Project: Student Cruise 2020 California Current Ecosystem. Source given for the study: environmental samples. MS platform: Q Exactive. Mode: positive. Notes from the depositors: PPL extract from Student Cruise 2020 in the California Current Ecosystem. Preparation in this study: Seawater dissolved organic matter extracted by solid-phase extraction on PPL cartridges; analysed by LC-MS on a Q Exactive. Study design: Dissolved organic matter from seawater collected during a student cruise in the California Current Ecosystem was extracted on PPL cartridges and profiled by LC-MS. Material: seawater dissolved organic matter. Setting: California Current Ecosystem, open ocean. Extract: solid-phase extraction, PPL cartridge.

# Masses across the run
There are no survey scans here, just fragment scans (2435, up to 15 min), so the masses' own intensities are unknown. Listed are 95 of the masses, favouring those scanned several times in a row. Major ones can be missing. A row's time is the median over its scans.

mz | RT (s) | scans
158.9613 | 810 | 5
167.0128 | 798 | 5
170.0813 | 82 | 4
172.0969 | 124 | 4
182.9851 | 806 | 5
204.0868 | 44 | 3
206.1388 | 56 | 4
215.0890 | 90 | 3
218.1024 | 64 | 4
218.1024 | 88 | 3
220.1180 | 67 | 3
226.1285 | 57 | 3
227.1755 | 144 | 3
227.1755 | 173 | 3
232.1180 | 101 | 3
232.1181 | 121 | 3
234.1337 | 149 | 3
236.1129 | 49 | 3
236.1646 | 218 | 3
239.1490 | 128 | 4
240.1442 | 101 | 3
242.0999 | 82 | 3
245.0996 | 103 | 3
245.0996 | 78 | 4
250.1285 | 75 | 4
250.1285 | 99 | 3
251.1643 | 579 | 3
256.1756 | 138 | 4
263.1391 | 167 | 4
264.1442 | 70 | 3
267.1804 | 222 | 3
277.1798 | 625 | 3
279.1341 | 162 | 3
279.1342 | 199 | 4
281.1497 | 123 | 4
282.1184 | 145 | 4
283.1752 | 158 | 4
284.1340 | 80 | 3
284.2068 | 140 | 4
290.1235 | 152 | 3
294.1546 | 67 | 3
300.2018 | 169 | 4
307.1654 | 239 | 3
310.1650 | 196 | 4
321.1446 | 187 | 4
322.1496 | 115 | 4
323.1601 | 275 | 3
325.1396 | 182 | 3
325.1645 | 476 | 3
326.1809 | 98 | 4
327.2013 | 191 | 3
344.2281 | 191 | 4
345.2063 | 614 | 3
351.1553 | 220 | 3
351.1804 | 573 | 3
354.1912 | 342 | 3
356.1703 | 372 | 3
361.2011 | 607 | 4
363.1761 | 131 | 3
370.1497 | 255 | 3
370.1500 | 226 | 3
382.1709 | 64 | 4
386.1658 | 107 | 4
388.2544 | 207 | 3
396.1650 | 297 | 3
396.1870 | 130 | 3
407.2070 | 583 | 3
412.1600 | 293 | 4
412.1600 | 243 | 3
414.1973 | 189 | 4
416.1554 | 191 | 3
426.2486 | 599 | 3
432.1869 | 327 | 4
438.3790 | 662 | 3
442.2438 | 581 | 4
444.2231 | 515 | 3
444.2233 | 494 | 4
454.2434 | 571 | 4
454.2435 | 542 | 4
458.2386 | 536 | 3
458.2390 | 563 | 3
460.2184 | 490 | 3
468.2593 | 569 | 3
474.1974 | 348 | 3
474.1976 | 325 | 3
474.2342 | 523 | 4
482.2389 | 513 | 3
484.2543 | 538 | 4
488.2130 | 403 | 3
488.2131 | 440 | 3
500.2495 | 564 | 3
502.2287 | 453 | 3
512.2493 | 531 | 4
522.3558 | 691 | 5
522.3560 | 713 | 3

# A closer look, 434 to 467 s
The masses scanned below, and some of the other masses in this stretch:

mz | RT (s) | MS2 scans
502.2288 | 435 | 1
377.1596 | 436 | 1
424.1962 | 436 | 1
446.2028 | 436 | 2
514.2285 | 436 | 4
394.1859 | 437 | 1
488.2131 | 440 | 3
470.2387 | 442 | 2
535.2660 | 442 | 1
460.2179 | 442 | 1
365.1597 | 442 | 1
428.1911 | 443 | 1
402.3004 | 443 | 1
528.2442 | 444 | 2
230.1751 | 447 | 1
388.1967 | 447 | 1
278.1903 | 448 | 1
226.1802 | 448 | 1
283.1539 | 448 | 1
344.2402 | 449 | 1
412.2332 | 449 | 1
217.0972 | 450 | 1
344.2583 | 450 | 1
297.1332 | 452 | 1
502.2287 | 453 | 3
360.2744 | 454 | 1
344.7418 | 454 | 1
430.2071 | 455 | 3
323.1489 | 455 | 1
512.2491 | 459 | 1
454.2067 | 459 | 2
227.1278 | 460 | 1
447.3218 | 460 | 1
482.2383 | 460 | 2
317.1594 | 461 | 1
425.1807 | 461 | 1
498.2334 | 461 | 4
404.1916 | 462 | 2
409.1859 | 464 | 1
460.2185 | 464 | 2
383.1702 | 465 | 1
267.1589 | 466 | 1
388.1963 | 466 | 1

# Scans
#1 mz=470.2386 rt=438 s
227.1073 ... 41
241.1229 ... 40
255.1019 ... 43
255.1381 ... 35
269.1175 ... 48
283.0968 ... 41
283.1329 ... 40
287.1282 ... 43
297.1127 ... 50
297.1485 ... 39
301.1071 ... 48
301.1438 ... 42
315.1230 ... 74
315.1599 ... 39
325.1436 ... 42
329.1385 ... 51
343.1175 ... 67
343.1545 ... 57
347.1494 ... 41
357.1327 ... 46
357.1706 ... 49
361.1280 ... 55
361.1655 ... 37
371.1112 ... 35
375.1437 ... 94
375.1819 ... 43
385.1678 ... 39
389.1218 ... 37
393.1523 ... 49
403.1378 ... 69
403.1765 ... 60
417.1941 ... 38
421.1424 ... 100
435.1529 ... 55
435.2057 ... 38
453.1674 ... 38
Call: Likely formula C23H32O9 ([M+NH4]+, ion C23H36NO9+). Some main peaks are unassigned, so the spectrum may be mixed.

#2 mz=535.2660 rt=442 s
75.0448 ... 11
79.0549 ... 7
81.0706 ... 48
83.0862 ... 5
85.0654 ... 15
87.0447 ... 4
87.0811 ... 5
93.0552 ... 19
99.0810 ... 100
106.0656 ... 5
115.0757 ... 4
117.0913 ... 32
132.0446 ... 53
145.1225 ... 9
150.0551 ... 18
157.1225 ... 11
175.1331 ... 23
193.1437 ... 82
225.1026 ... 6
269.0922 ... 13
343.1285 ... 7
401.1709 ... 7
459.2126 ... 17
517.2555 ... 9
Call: Likely formula C27H38N2O9 ([M+H]+, ion C27H39N2O9+). (p = 0.76)

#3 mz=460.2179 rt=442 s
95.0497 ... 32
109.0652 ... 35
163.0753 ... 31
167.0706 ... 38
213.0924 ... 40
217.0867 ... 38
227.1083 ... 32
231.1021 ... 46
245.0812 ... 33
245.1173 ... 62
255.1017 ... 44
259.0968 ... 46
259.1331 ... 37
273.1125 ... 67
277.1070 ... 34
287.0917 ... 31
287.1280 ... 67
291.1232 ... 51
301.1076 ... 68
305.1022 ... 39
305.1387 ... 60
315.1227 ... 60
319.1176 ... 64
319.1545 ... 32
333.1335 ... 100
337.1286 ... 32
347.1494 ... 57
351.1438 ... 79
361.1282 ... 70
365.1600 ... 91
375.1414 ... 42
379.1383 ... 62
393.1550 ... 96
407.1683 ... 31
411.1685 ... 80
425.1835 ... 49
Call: Likely formula C21H30O10 ([M+NH4]+, ion C21H34NO10+).

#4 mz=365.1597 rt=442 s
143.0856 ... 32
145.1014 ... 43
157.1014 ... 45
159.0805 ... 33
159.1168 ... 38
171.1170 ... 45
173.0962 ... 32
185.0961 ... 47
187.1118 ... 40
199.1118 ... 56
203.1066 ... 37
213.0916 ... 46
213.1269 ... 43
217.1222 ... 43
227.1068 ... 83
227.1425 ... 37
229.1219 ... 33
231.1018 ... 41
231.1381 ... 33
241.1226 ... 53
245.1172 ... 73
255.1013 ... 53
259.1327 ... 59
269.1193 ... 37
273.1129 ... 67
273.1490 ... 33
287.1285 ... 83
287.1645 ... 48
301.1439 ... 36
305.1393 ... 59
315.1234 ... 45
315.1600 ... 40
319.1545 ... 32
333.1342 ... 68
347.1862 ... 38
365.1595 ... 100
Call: Precursor loses CH4O to 333.1342, C2H4O2 to 305.1393, C6H10O5 to 203.1066, C6H12O6 to 185.0961. Likely formula C19H24O7 ([M+H]+, ion C19H25O7+). (p = 0.88)

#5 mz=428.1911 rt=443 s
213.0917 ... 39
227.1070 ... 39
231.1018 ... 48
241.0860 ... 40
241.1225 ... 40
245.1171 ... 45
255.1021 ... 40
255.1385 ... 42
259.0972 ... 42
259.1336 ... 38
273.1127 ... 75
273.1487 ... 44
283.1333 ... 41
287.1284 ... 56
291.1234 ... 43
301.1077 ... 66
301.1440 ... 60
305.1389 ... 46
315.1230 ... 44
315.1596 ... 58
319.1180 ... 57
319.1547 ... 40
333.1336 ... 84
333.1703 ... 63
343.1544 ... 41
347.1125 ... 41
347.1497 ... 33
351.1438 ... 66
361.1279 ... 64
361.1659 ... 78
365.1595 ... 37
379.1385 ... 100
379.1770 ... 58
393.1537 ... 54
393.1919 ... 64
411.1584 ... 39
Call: Likely formula C20H26O9 ([M+NH4]+, ion C20H30NO9+). (p = 0.98)

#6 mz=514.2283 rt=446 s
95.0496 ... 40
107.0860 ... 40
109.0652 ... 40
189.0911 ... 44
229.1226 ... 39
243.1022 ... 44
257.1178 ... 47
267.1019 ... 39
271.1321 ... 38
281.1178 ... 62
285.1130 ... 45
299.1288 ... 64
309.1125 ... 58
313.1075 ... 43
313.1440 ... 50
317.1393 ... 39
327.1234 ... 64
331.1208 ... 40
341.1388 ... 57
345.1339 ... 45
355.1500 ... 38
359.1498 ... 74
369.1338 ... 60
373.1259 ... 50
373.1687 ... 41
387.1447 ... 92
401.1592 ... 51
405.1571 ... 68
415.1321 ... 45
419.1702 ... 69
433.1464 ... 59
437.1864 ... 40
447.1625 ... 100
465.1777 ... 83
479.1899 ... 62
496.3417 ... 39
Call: Likely formula C24H32O11 ([M+NH4]+, ion C24H36NO11+).

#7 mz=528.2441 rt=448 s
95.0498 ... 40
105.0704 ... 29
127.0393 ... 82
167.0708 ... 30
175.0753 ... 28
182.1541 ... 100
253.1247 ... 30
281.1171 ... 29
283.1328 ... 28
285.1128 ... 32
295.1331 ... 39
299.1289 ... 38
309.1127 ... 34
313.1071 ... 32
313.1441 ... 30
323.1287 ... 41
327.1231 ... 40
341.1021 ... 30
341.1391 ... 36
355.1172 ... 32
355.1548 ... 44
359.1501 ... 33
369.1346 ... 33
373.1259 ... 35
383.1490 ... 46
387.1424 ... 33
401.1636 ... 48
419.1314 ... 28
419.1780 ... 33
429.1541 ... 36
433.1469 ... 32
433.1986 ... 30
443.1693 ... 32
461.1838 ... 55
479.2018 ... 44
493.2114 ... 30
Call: Best ion formula, uncertain: C25H38NO11+. This ion alone may not settle the call.

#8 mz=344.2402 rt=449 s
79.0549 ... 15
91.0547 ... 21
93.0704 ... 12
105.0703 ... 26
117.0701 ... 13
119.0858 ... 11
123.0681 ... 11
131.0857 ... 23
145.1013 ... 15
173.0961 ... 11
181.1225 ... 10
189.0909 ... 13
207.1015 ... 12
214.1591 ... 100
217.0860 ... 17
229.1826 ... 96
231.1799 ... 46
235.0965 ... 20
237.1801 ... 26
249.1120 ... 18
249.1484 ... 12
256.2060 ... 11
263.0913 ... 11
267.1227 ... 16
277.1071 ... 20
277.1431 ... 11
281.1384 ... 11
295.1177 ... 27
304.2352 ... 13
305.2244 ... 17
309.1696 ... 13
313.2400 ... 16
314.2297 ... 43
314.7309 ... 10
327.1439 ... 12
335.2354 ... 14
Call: Precursor loses CH2O to 314.2297. Fragments with one fitting formula: 145.1013 C11H13+, 131.0857 C10H11+, 105.0703 C8H9+, 91.0547 C7H7+, 79.0549 C6H7+. Commonly read as 91.0547 (benzyl or tropylium), though other structures fit. Formula: undetermined. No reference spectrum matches.

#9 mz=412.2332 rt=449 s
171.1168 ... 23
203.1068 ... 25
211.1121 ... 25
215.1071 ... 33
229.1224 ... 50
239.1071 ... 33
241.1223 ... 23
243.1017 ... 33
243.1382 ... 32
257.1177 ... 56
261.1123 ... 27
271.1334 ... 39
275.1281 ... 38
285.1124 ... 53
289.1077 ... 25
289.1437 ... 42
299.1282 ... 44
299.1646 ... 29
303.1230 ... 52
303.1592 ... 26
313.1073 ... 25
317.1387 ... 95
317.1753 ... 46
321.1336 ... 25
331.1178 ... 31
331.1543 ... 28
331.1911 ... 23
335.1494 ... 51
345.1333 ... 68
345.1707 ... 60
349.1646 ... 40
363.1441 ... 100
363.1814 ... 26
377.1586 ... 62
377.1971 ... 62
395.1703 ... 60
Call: Precursor loses H2O + NH3 to 377.1971. Likely formula C21H30O7 ([M+NH4]+, ion C21H34NO7+). Some main peaks are unassigned, so the spectrum may be mixed.

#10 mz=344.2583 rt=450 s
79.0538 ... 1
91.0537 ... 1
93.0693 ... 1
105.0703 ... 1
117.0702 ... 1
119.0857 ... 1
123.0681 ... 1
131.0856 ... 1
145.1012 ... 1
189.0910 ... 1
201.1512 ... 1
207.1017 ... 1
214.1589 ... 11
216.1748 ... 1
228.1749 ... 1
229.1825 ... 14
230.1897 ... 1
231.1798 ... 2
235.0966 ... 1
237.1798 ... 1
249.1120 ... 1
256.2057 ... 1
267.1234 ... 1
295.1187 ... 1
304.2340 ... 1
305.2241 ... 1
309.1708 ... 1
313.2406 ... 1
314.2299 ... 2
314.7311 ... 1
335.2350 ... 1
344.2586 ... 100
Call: Likely formula C22H33NO2 ([M+H]+, ion C22H34NO2+). (p = 0.85)

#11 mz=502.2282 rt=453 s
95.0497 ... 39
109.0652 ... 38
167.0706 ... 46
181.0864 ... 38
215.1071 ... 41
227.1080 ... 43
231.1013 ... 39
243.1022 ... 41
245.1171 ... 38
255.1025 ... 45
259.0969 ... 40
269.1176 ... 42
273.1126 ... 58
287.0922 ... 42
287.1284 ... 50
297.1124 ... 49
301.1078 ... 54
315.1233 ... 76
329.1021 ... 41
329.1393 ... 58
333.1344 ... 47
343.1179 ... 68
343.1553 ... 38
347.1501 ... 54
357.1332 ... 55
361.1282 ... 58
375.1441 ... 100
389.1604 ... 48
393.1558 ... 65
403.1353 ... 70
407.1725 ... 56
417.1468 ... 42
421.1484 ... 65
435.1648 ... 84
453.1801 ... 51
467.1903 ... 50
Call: Reads as calcium adduct ion (CaC18H39N4O8Na+). (p = 0.50)

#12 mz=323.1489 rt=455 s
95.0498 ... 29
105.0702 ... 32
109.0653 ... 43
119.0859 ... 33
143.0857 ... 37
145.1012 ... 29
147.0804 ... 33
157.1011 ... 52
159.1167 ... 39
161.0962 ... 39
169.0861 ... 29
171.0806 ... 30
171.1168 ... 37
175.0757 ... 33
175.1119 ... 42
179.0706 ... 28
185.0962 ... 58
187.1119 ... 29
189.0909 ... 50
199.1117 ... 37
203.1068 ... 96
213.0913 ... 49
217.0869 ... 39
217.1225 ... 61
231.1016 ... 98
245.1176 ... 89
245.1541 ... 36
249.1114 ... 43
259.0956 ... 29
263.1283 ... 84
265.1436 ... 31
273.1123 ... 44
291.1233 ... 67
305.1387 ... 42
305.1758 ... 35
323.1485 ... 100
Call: Precursor loses H2O to 305.1387, CH4O to 291.1233, C2H4O2 to 263.1283, C6H10O5 to 161.0962. Likely formula C17H22O6 ([M+H]+, ion C17H23O6+). (p = 0.87)

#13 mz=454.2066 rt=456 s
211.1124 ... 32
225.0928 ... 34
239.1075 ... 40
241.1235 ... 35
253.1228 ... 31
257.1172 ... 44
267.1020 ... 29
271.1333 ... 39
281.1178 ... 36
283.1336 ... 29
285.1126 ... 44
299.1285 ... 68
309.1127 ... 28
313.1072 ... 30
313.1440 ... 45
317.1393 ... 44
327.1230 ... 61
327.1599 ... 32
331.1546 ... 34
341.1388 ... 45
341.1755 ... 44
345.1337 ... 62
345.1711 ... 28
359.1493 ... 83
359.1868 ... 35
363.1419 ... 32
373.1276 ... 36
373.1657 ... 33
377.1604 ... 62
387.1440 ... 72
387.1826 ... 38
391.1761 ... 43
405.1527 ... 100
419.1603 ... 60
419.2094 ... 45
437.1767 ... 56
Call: Likely formula C22H28O9 ([M+NH4]+, ion C22H32NO9+). (p = 0.98)

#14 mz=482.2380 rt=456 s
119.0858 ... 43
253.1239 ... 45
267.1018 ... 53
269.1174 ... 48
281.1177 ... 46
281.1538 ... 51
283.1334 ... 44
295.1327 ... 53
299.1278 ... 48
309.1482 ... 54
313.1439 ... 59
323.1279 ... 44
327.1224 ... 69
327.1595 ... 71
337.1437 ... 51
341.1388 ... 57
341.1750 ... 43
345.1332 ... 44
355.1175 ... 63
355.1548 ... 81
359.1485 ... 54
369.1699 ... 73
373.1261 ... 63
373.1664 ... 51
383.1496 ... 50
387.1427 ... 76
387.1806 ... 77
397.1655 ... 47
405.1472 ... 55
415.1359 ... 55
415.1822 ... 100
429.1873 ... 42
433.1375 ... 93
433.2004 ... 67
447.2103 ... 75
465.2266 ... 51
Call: Likely formula C24H32O9 ([M+NH4]+, ion C24H36NO9+). Some main peaks are unassigned, so the spectrum may be mixed.

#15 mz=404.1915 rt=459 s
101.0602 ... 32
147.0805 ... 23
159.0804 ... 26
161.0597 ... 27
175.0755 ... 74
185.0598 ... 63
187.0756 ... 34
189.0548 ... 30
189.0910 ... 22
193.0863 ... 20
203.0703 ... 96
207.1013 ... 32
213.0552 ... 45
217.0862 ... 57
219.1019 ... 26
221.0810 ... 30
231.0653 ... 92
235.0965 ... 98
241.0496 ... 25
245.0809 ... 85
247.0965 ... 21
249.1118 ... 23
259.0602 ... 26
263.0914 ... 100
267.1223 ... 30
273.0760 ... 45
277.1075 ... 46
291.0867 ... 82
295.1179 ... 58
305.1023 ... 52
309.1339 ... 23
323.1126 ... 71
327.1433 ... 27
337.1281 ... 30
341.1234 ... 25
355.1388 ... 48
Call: Reads as calcium adduct ion (CaC12H34N3O9+). (p = 0.71)

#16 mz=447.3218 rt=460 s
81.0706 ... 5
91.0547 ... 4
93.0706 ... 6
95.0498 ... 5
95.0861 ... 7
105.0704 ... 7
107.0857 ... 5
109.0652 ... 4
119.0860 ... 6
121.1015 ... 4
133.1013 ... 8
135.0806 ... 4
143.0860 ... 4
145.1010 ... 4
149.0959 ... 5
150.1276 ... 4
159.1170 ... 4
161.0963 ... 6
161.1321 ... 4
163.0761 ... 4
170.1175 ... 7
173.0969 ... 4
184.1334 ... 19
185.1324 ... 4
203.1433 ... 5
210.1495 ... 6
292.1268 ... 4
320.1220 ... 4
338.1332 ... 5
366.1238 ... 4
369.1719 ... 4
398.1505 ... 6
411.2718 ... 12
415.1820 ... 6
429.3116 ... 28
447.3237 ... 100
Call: Precursor loses H2O to 429.3116. Composition C26H43N2O4+; not identified further. A better scan would help confirm this. (p = 0.98)

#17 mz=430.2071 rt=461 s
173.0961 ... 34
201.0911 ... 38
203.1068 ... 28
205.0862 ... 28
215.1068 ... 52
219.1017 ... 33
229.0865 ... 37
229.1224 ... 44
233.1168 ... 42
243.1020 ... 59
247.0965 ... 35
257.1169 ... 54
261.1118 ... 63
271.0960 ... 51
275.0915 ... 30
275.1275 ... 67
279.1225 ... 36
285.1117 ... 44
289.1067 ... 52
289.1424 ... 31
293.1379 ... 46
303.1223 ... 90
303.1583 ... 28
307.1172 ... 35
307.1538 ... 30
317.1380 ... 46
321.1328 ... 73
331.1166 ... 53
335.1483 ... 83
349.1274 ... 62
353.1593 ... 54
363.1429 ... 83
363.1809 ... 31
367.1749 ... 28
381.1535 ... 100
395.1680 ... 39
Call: Likely formula C20H28O9 ([M+NH4]+, ion C20H32NO9+).

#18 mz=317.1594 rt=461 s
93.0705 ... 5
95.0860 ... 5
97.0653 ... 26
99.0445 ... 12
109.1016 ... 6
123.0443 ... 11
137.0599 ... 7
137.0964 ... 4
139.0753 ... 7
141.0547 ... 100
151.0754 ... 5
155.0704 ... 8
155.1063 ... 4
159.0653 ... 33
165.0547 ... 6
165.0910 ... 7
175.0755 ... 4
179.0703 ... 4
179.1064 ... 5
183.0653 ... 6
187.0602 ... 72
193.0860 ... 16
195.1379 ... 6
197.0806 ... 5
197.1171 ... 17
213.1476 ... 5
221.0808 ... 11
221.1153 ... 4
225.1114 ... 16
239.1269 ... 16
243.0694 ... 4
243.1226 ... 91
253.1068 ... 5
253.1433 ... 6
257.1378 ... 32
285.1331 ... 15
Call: Precursor loses CH4O to 285.1331. Likely formula C15H24O7 ([M+H]+, ion C15H25O7+). (p = 0.89)

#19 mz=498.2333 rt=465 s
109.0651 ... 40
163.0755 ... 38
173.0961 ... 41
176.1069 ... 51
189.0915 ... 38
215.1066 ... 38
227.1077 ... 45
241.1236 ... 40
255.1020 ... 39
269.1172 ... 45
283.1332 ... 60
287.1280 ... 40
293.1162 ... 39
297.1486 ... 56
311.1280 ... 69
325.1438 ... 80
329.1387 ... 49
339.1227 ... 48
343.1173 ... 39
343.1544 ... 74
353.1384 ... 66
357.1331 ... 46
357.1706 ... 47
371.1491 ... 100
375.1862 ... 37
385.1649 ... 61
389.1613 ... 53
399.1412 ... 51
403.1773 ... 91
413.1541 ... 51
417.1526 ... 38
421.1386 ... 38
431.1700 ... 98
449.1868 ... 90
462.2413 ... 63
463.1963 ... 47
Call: Best ion formula, uncertain: C24H36NO10+.

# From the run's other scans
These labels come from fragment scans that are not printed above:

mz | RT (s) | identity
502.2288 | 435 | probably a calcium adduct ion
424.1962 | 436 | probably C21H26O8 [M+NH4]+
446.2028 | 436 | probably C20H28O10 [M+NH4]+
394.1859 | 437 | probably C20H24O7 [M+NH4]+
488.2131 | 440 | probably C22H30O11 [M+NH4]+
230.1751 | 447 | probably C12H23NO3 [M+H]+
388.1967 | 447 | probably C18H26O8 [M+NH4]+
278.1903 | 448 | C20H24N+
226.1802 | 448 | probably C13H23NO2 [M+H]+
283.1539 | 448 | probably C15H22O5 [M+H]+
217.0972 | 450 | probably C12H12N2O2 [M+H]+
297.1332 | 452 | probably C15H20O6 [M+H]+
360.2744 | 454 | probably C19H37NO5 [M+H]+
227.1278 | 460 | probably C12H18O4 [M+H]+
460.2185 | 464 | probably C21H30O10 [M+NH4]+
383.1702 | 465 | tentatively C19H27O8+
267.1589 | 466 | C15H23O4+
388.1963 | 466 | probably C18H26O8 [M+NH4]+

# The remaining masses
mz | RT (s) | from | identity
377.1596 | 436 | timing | probably [M+H]+ of the molecule that gives 394.1859 (C20H24O7)
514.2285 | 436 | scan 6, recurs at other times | probably C24H32O11 [M+NH4]+ (perhaps background, or a peak's tail)
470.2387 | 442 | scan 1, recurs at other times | probably C23H32O9 [M+NH4]+ (the spectrum may be mixed) (perhaps background, or a peak's tail)
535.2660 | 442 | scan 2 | probably C27H38N2O9 [M+H]+
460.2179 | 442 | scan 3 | probably C21H30O10 [M+NH4]+
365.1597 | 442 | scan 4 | probably C19H24O7 [M+H]+
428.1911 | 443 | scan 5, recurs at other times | probably C20H26O9 [M+NH4]+ (perhaps background, or a peak's tail)
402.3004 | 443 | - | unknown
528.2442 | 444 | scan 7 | tentatively C25H38NO11+
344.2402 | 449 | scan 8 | unknown
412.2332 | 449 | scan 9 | probably C21H30O7 [M+NH4]+ (the spectrum may be mixed)
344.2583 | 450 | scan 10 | probably C22H33NO2 [M+H]+
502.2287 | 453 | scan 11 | probably a calcium adduct ion
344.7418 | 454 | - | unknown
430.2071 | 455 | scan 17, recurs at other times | probably C20H28O9 [M+NH4]+ (perhaps background, or a peak's tail)
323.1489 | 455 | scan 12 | probably C17H22O6 [M+H]+
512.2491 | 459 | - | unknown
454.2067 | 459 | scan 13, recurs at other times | probably C22H28O9 [M+NH4]+ (perhaps background, or a peak's tail)
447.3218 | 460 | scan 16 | probably C26H43N2O4+
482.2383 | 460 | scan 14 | probably C24H32O9 [M+NH4]+ (the spectrum may be mixed)
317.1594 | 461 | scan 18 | probably C15H24O7 [M+H]+
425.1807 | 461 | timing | probably [M+H-H2O]+ of the molecule that gives 460.2185 (C21H30O10)
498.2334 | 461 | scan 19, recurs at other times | tentatively C24H36NO10+ (perhaps background, or a peak's tail)
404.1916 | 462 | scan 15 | probably a calcium adduct ion
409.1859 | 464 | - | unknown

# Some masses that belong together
- At 437 s, 2 masses probably come from one molecule, C20H24O7: 394.1859 [M+NH4]+ and 377.1596 [M+H]+.
- At 464 s, 2 masses probably come from one molecule, C21H30O10: 460.2185 [M+NH4]+ and 425.1807 [M+H-H2O]+.